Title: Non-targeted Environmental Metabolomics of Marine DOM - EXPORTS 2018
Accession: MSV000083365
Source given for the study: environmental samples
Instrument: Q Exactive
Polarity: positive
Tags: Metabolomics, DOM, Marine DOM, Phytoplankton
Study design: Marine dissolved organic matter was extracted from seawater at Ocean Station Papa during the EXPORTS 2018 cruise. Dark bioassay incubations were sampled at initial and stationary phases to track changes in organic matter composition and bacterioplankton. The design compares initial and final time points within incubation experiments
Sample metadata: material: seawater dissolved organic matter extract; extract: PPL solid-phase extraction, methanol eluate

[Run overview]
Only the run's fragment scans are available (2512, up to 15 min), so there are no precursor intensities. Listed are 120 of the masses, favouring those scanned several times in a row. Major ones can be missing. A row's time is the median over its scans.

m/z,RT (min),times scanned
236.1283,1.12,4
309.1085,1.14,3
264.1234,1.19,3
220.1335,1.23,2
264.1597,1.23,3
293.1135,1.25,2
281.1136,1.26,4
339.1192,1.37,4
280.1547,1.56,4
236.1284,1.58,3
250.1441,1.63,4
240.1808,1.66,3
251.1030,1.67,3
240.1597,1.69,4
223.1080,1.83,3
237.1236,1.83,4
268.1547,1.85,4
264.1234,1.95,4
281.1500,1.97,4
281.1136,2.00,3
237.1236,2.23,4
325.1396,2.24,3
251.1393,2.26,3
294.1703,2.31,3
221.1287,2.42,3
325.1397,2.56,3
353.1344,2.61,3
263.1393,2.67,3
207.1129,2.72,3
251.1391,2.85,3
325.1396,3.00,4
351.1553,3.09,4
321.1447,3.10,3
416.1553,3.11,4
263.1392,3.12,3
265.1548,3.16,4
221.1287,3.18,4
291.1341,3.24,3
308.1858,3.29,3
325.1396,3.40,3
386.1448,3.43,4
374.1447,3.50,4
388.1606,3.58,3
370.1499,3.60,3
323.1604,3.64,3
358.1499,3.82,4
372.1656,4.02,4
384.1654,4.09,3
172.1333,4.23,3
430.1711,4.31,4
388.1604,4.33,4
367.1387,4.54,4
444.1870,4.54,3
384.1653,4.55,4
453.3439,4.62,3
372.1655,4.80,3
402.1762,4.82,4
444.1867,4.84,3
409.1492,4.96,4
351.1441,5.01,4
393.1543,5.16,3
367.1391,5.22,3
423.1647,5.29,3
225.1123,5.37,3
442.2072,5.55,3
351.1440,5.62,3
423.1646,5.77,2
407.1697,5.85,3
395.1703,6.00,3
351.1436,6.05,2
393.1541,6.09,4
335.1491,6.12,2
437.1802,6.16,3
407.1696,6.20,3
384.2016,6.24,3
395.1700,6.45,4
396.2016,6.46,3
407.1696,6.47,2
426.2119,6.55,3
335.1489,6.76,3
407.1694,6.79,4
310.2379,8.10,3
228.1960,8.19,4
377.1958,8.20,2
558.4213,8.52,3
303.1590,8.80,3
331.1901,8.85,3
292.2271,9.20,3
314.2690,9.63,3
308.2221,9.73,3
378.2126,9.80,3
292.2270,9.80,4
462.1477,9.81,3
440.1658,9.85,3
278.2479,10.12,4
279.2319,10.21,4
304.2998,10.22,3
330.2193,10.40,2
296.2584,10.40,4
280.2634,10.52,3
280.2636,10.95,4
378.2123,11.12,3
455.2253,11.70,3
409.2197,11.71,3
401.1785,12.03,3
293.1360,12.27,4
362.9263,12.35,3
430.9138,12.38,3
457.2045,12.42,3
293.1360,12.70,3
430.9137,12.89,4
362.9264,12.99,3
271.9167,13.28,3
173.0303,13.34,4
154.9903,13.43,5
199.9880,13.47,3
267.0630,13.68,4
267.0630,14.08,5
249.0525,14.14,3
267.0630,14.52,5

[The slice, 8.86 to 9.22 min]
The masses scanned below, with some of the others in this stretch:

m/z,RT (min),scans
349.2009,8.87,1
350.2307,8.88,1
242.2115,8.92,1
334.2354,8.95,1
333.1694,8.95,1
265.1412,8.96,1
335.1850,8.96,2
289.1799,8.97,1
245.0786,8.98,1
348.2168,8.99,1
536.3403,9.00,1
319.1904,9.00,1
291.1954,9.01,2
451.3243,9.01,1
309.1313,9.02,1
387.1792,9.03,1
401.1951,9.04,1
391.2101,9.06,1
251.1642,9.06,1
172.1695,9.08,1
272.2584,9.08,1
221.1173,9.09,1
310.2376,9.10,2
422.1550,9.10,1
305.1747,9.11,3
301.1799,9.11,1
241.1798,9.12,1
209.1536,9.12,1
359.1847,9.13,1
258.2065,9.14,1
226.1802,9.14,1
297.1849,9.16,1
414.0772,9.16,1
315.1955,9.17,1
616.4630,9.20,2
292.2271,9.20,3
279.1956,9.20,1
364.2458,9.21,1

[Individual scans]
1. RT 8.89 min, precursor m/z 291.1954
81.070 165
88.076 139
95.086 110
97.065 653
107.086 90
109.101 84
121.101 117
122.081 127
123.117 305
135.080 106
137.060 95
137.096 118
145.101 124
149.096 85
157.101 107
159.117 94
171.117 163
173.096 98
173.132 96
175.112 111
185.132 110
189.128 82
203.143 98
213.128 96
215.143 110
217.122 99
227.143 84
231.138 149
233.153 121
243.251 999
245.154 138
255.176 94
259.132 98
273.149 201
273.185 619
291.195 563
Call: Ion formula C18H27O3+; adduct and structure open.
Peaks:
  291.195 = C18H27O3+ precursor
  273.185 = C18H25O2+ (loss of H2O)
  245.154 = C16H21O2+ (loss of C2H6O)
  233.153 = C15H21O2+ (loss of C3H6O)
  231.138 = C15H19O2+ (loss of C3H8O)
  227.143 = C16H19O+
  217.122 = C14H17O2+ (loss of C4H10O)
  215.143 = C15H19O+ (loss of C3H8O2)
  213.128 = C15H17O+
  203.143 = C14H19O+ (loss of C4H8O2)
  189.128 = C13H17O+
  185.132 = C14H17+
  175.112 = C12H15O+
  173.132 = C13H17+
  173.096 = C12H13O+
  171.117 = C13H15+
  159.117 = C12H15+
  157.101 = C12H13+
  149.096 = C10H13O+
  145.101 = C11H13+
  137.096 = C9H13O+
  137.060 = C8H9O2+
  135.080 = C9H11O+
  123.117 = C9H15+
  121.101 = C9H13+
  109.101 = C8H13+
  107.086 = C8H11+
  97.065 = C6H9O+
  95.086 = C7H11+
  81.070 = C6H9+

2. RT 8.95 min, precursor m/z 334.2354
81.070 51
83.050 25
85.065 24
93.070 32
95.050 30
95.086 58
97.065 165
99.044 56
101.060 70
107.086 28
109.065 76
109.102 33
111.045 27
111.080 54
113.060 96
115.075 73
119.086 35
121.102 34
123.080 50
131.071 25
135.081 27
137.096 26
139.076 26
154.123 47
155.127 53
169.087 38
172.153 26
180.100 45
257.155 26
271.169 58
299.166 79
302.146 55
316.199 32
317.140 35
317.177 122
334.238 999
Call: Low-mass fragments fit 154.123 C9H16NO+, 137.096 C9H13O+, 131.071 C6H11O3+, 121.102 C9H13+, 115.075 C6H11O2+, 113.060 C6H9O2+, 111.080 C7H11O+, 109.102 C8H13+, 109.065 C7H9O+, 107.086 C8H11+, 101.060 C5H9O2+, 99.044 C5H7O2+, 97.065 C6H9O+, 95.086 C7H11+, 95.050 C6H7O+, 93.070 C7H9+, 85.065 C5H9O+, 83.050 C5H7O+, 81.070 C6H9+.

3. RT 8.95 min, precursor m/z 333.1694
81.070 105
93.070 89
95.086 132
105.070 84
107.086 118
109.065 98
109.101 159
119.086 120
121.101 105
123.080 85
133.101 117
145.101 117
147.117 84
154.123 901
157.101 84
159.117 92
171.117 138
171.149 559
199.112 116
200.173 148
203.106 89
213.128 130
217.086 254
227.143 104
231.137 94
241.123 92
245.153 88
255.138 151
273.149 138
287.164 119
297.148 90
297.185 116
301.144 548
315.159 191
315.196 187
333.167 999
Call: Precursor loses H2O to 315.159, CH4O to 301.144, C2H4O2 to 273.149, C6H10O5 to 171.117. Low-mass fragments fit 171.149 C9H19N2O+, 171.117 C13H15+, 159.117 C12H15+, 157.101 C12H13+, 154.123 C9H16NO+, 147.117 C11H15+, 145.101 C11H13+, 133.101 C10H13+, 121.101 C9H13+, 119.086 C9H11+, 109.101 C8H13+, 109.065 C7H9O+, 107.086 C8H11+, 105.070 C8H9+, 95.086 C7H11+, 93.070 C7H9+, 81.070 C6H9+.

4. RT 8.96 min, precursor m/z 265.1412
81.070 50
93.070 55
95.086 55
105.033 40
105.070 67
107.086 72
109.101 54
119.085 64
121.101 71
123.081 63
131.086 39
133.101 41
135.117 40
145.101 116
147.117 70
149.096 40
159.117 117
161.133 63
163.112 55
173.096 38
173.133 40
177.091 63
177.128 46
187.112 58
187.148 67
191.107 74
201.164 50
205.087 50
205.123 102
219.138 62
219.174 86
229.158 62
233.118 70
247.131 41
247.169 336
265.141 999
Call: Tentative composition C13H22NaO4+.
Peaks:
  265.141 = C13H22NaO4+ precursor
  247.131 = C13H20NaO3+ (loss of H2O)
  205.123 = C13H17O2+
  191.107 = C12H15O2+
  187.112 = C13H15O+
  177.128 = C12H17O+
  177.091 = C11H13O2+
  173.133 = C13H17+
  173.096 = C12H13O+
  163.112 = C11H15O+
  161.133 = C12H17+
  159.117 = C12H15+
  149.096 = C10H13O+
  147.117 = C11H15+
  145.101 = C11H13+
  135.117 = C10H15+
  133.101 = C10H13+
  131.086 = C10H11+
  121.101 = C9H13+
  119.085 = C9H11+
  109.101 = C8H13+
  107.086 = C8H11+
  105.070 = C8H9+
  105.033 = C7H5O+
  95.086 = C7H11+
  93.070 = C7H9+
  81.070 = C6H9+

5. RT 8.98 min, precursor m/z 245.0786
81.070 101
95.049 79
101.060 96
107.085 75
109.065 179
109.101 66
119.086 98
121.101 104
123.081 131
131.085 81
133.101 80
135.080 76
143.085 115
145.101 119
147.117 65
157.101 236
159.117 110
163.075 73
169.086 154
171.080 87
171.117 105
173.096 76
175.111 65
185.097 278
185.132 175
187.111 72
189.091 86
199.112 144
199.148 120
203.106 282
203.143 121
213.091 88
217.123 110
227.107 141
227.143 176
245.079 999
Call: Tentative composition C12H14NaO4+.
Peaks:
  245.079 = C12H14NaO4+ precursor
  171.080 = C12H11O+
  169.086 = C9H13O3+ (loss of C3HNaO)
  163.075 = C10H11O2+ (loss of C2H3NaO2)
  143.085 = C11H11+
  135.080 = C9H11O+
  133.101 = C10H13+
  131.085 = C10H11+
  121.101 = C9H13+
  119.086 = C9H11+
  109.101 = C8H13+
  109.065 = C7H9O+
  107.085 = C8H11+
  101.060 = C5H9O2+
  95.049 = C6H7O+
  81.070 = C6H9+

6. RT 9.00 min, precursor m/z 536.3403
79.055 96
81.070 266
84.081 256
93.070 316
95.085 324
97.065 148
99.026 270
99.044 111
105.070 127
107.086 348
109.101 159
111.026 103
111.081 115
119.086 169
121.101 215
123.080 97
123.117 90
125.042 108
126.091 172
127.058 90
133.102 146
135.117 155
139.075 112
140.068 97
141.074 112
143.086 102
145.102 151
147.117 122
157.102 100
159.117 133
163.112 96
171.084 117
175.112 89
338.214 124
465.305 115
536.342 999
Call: Ranked ion formulas (unconfirmed): C30H50NO5S+ 0.85. If C30H50NO5S+: assigned product ions: 465.305 C27H45O4S+, 338.214 C19H32NO2S+, 175.112 C12H15O+, 171.084 C9H15OS+, 163.112 C11H15O+, 159.117 C12H15+, 157.102 C12H13+, 147.117 C11H15+, 145.102 C11H13+, 143.086 C11H11+, 141.074 C8H13S+, 139.075 C8H11O2+, 135.117 C10H15+, 133.102 C10H13+, 127.058 C7H11S+, 126.091 C7H12NO+, 125.042 C7H9S+, 123.117 C9H15+, 121.101 C9H13+, 119.086 C9H11+, 111.081 C7H11O+, 111.026 C6H7S+, 109.101 C8H13+, 107.086 C8H11+, 105.070 C8H9+, 99.044 C5H7O2+, 99.026 C5H7S+, 97.065 C6H9O+, 95.085 C7H11+, 93.070 C7H9+, 84.081 C5H10N+, 81.070 C6H9+, 79.055 C6H7+.

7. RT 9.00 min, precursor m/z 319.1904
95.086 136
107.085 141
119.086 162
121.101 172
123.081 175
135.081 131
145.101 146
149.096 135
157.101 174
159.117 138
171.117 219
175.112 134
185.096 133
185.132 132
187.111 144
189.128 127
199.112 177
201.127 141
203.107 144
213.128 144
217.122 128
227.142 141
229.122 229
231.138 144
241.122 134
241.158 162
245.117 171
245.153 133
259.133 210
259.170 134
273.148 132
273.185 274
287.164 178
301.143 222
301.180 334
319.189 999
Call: Ion formula C19H27O4+; adduct and structure open.
Peaks:
  319.189 = C19H27O4+ precursor
  301.180 = C19H25O3+ (loss of H2O)
  287.164 = C18H23O3+ (loss of CH4O)
  273.185 = C18H25O2+ (loss of CH2O2)
  273.148 = C17H21O3+ (loss of C2H6O)
  259.170 = C17H23O2+ (loss of C2H4O2)
  259.133 = C16H19O3+ (loss of C3H8O)
  245.153 = C16H21O2+ (loss of C3H6O2)
  245.117 = C15H17O3+ (loss of C4H10O)
  241.158 = C17H21O+ (loss of C2H6O3)
  241.122 = C16H17O2+
  231.138 = C15H19O2+ (loss of C4H8O2)
  229.122 = C15H17O2+ (loss of C4H10O2)
  227.142 = C16H19O+ (loss of C3H8O3)
  217.122 = C14H17O2+
  213.128 = C15H17O+
  203.107 = C13H15O2+
  201.127 = C14H17O+
  199.112 = C14H15O+
  189.128 = C13H17O+
  187.111 = C13H15O+
  185.132 = C14H17+
  185.096 = C13H13O+
  175.112 = C12H15O+
  171.117 = C13H15+
  159.117 = C12H15+
  157.101 = C12H13+
  149.096 = C10H13O+
  145.101 = C11H13+
  135.081 = C9H11O+
  121.101 = C9H13+
  119.086 = C9H11+
  107.085 = C8H11+
  95.086 = C7H11+

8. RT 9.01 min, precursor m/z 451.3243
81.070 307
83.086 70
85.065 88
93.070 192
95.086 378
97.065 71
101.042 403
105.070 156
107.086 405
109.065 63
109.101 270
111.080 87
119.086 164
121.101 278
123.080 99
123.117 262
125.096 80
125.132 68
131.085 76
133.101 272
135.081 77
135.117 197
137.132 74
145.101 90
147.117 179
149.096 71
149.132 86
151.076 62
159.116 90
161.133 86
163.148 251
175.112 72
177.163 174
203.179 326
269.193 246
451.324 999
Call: Low-mass fragments fit 163.148 C12H19+, 161.133 C12H17+, 151.076 C9H11O2+, 149.132 C11H17+, 149.096 C10H13O+, 147.117 C11H15+, 145.101 C11H13+, 137.132 C10H17+, 135.117 C10H15+, 135.081 C9H11O+, 133.101 C10H13+, 131.085 C10H11+, 125.132 C9H17+, 125.096 C8H13O+, 123.117 C9H15+, 121.101 C9H13+, 119.086 C9H11+, 111.080 C7H11O+, 109.101 C8H13+, 109.065 C7H9O+, 107.086 C8H11+, 105.070 C8H9+, 97.065 C6H9O+, 95.086 C7H11+, 93.070 C7H9+, 85.065 C5H9O+, 83.086 C6H11+, 81.070 C6H9+. Ranked ion formulas (unconfirmed): C27H47O3S+ 0.47.

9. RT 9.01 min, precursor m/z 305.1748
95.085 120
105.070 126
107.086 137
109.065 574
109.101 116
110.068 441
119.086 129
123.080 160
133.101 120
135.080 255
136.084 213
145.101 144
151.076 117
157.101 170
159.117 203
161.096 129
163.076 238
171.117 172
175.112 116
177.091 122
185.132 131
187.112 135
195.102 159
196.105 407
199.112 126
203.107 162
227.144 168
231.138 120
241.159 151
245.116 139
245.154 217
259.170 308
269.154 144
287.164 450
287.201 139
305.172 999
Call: Precursor loses H2O to 287.164, CH2O2 to 259.170, C2H4O2 to 245.154, C6H10O4 to 159.117. Low-mass fragments fit 171.117 C13H15+, 159.117 C12H15+, 157.101 C12H13+, 151.076 C9H11O2+, 145.101 C11H13+, 135.080 C9H11O+, 133.101 C10H13+, 119.086 C9H11+, 109.101 C8H13+, 109.065 C7H9O+, 107.086 C8H11+, 105.070 C8H9+, 95.085 C7H11+.

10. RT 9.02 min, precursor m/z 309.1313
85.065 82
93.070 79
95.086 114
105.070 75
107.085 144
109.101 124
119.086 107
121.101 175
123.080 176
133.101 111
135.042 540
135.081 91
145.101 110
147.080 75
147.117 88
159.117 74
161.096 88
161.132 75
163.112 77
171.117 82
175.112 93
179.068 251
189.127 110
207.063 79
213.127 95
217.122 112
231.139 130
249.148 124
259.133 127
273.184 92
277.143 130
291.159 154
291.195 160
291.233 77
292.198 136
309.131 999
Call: Tentative composition C14H22NaO6+.
Peaks:
  309.131 = C14H22NaO6+ precursor
  217.122 = C14H17O2+
  207.063 = C9H12NaO4+
  189.127 = C13H17O+
  179.068 = C8H12NaO3+
  175.112 = C12H15O+
  171.117 = C13H15+
  163.112 = C11H15O+
  161.132 = C12H17+
  161.096 = C11H13O+
  159.117 = C12H15+
  147.117 = C11H15+
  147.080 = C10H11O+
  145.101 = C11H13+
  135.081 = C9H11O+
  135.042 = C6H8NaO2+
  133.101 = C10H13+
  121.101 = C9H13+
  119.086 = C9H11+
  109.101 = C8H13+
  107.085 = C8H11+
  105.070 = C8H9+
  95.086 = C7H11+
  93.070 = C7H9+
  85.065 = C5H9O+

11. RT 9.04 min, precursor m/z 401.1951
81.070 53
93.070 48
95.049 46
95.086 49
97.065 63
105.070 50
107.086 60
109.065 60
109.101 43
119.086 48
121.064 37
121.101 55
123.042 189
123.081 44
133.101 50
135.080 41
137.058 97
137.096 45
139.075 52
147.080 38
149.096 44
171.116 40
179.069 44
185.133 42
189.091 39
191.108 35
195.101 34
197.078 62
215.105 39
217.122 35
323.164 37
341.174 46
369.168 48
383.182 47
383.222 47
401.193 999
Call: C21H30NaO6+; most likely C21H30O6 as [M+Na]+. No structure assigned.
Peaks:
  401.193 = C21H30NaO6+ precursor
  383.182 = C21H28NaO5+ (loss of H2O)
  369.168 = C20H26NaO5+ (loss of CH4O)
  341.174 = C21H25O4+
  323.164 = C21H23O3+
  217.122 = C14H17O2+
  215.105 = C12H16NaO2+
  197.078 = C8H14NaO4+
  195.101 = C11H15O3+
  189.091 = C12H13O2+
  185.133 = C14H17+
  179.069 = C8H12NaO3+
  171.116 = C13H15+
  149.096 = C10H13O+
  147.080 = C10H11O+
  139.075 = C8H11O2+
  137.096 = C9H13O+
  137.058 = C6H10NaO2+
  135.080 = C9H11O+
  133.101 = C10H13+
  123.042 = C5H8NaO2+
  121.101 = C9H13+
  121.064 = C8H9O+
  119.086 = C9H11+
  109.101 = C8H13+
  109.065 = C7H9O+
  107.086 = C8H11+
  105.070 = C8H9+
  97.065 = C6H9O+
  95.086 = C7H11+
  95.049 = C6H7O+
  93.070 = C7H9+
  81.070 = C6H9+

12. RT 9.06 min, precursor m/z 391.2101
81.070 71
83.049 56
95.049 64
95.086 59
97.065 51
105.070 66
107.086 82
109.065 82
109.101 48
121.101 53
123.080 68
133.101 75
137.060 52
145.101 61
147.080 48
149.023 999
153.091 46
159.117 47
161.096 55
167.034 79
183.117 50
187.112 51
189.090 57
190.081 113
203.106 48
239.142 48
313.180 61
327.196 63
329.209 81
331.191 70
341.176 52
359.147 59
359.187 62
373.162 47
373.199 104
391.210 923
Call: C22H31O6+; most likely C22H30O6 as [M+H]+. No structure assigned.
Peaks:
  391.210 = C22H31O6+ precursor
  341.176 = C21H25O4+
  331.191 = C20H27O4+ (loss of C2H4O2)
  327.196 = C21H27O3+ (loss of CH2O2 + H2O)
  313.180 = C20H25O3+ (loss of C2H6O3)
  239.142 = C17H19O+
  203.106 = C13H15O2+
  189.090 = C12H13O2+
  187.112 = C13H15O+
  183.117 = C14H15+
  167.034 = C8H7O4+
  161.096 = C11H13O+
  159.117 = C12H15+
  153.091 = C9H13O2+
  149.023 = C8H5O3+
  147.080 = C10H11O+
  145.101 = C11H13+
  137.060 = C8H9O2+
  133.101 = C10H13+
  121.101 = C9H13+
  109.101 = C8H13+
  109.065 = C7H9O+
  107.086 = C8H11+
  105.070 = C8H9+
  97.065 = C6H9O+
  95.086 = C7H11+
  95.049 = C6H7O+
  83.049 = C5H7O+
  81.070 = C6H9+

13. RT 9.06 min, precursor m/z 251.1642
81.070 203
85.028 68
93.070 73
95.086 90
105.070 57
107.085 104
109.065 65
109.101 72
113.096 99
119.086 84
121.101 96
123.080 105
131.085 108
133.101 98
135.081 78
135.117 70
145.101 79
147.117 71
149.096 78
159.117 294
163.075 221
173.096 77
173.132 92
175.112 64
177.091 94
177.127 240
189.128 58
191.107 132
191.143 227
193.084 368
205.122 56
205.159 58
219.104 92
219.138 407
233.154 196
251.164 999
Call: C15H23O3+; most likely C15H22O3 as [M+H]+. No structure assigned.
Peaks:
  251.164 = C15H23O3+ precursor
  233.154 = C15H21O2+ (loss of H2O)
  219.138 = C14H19O2+ (loss of CH4O)
  205.159 = C14H21O+ (loss of CH2O2)
  205.122 = C13H17O2+ (loss of C2H6O)
  191.143 = C13H19O+ (loss of C2H4O2)
  191.107 = C12H15O2+ (loss of C3H8O)
  189.128 = C13H17O+ (loss of C2H6O2)
  177.127 = C12H17O+ (loss of C3H6O2)
  177.091 = C11H13O2+ (loss of C4H10O)
  175.112 = C12H15O+ (loss of C3H8O2)
  173.132 = C13H17+ (loss of C2H6O3)
  173.096 = C12H13O+
  163.075 = C10H11O2+ (loss of C5H12O)
  159.117 = C12H15+ (loss of C3H8O3)
  149.096 = C10H13O+
  147.117 = C11H15+
  145.101 = C11H13+
  135.117 = C10H15+
  135.081 = C9H11O+
  133.101 = C10H13+
  131.085 = C10H11+
  121.101 = C9H13+
  119.086 = C9H11+
  113.096 = C7H13O+
  109.101 = C8H13+
  109.065 = C7H9O+
  107.085 = C8H11+
  105.070 = C8H9+
  95.086 = C7H11+
  93.070 = C7H9+
  85.028 = C4H5O2+
  81.070 = C6H9+

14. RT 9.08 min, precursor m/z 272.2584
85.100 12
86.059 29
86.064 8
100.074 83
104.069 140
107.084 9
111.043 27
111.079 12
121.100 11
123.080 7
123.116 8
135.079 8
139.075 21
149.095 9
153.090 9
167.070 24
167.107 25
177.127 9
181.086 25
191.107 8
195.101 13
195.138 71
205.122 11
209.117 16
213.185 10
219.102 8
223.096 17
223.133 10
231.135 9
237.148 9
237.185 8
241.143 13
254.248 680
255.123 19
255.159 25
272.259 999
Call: Tentative composition C16H34NO2+. This scan alone may not settle the call.
Peaks:
  272.259 = C16H34NO2+ precursor
  254.248 = C16H32NO+ (loss of H2O)

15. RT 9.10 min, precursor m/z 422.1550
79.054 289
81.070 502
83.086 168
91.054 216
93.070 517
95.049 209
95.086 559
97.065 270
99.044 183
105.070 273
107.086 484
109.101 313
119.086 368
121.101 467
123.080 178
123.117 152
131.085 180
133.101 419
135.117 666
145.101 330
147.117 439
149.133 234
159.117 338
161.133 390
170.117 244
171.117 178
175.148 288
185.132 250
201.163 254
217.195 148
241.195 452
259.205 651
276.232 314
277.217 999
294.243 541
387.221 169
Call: Low-mass fragments fit 171.117 C13H15+, 170.117 C9H16NO2+, 161.133 C12H17+, 159.117 C12H15+, 149.133 C11H17+, 147.117 C11H15+, 145.101 C11H13+, 135.117 C10H15+, 133.101 C10H13+, 131.085 C10H11+, 123.117 C9H15+, 121.101 C9H13+, 119.086 C9H11+, 109.101 C8H13+, 107.086 C8H11+, 105.070 C8H9+, 99.044 C5H7O2+, 97.065 C6H9O+, 95.086 C7H11+, 95.049 C6H7O+, 93.070 C7H9+, 91.054 C7H7+, 83.086 C6H11+, 81.070 C6H9+, 79.054 C6H7+. Commonly read as 91.054 (benzyl or tropylium), though other structures fit. Ranked ion formulas (unconfirmed): C21H29NO4PS+ 0.10.

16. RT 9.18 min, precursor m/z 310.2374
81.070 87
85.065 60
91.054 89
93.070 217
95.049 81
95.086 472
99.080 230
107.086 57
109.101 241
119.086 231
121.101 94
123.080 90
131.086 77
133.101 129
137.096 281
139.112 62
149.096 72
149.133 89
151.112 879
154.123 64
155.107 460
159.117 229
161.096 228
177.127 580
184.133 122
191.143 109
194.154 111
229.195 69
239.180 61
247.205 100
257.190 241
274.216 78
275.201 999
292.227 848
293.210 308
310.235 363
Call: Ion formula C18H32NO3+; adduct and structure open.
Peaks:
  310.235 = C18H32NO3+ precursor
  293.210 = C18H29O3+ (loss of NH3)
  292.227 = C18H30NO2+ (loss of H2O)
  275.201 = C18H27O2+ (loss of H2O + NH3)
  274.216 = C18H28NO+ (loss of 2 H2O)
  257.190 = C18H25O+ (loss of 2 H2O + NH3)
  247.205 = C17H27O+ (loss of CH5NO2)
  239.180 = C18H23+
  229.195 = C17H25+
  194.154 = C12H20NO+
  191.143 = C13H19O+
  184.133 = C10H18NO2+
  177.127 = C12H17O+
  161.096 = C11H13O+
  159.117 = C12H15+
  155.107 = C9H15O2+
  154.123 = C9H16NO+
  151.112 = C10H15O+
  149.133 = C11H17+
  149.096 = C10H13O+
  139.112 = C9H15O+
  137.096 = C9H13O+
  133.101 = C10H13+
  131.086 = C10H11+
  121.101 = C9H13+
  119.086 = C9H11+
  109.101 = C8H13+
  107.086 = C8H11+
  99.080 = C6H11O+
  95.086 = C7H11+
  95.049 = C6H7O+
  93.070 = C7H9+
  91.054 = C7H7+
  85.065 = C5H9O+
  81.070 = C6H9+

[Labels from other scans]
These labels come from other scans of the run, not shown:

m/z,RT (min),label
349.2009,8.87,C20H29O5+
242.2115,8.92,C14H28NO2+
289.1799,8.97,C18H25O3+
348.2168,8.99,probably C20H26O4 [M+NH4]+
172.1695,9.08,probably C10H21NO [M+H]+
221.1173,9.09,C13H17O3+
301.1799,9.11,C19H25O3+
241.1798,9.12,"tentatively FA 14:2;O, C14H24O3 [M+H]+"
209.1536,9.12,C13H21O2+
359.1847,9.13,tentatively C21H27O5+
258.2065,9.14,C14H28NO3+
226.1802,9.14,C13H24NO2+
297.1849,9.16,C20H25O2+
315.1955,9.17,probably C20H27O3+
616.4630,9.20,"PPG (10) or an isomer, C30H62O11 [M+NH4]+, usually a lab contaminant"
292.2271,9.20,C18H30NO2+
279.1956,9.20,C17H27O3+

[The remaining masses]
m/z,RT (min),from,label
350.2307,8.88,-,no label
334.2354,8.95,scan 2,no label
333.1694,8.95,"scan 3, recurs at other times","no label (perhaps background, or a peak's tail)"
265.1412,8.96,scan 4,tentatively C13H22NaO4+
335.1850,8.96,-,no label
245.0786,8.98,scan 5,tentatively C12H14NaO4+
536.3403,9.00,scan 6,no label
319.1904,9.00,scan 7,C19H27O4+
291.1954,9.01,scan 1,C18H27O3+
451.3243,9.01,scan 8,no label
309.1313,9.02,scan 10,tentatively C14H22NaO6+
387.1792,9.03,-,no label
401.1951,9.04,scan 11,probably C21H30O6 [M+Na]+
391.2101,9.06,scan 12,probably C22H30O6 [M+H]+
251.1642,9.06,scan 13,probably C15H22O3 [M+H]+
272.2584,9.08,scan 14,tentatively C16H34NO2+
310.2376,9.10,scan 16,C18H32NO3+
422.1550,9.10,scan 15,no label
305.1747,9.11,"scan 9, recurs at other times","no label (perhaps background, or a peak's tail)"
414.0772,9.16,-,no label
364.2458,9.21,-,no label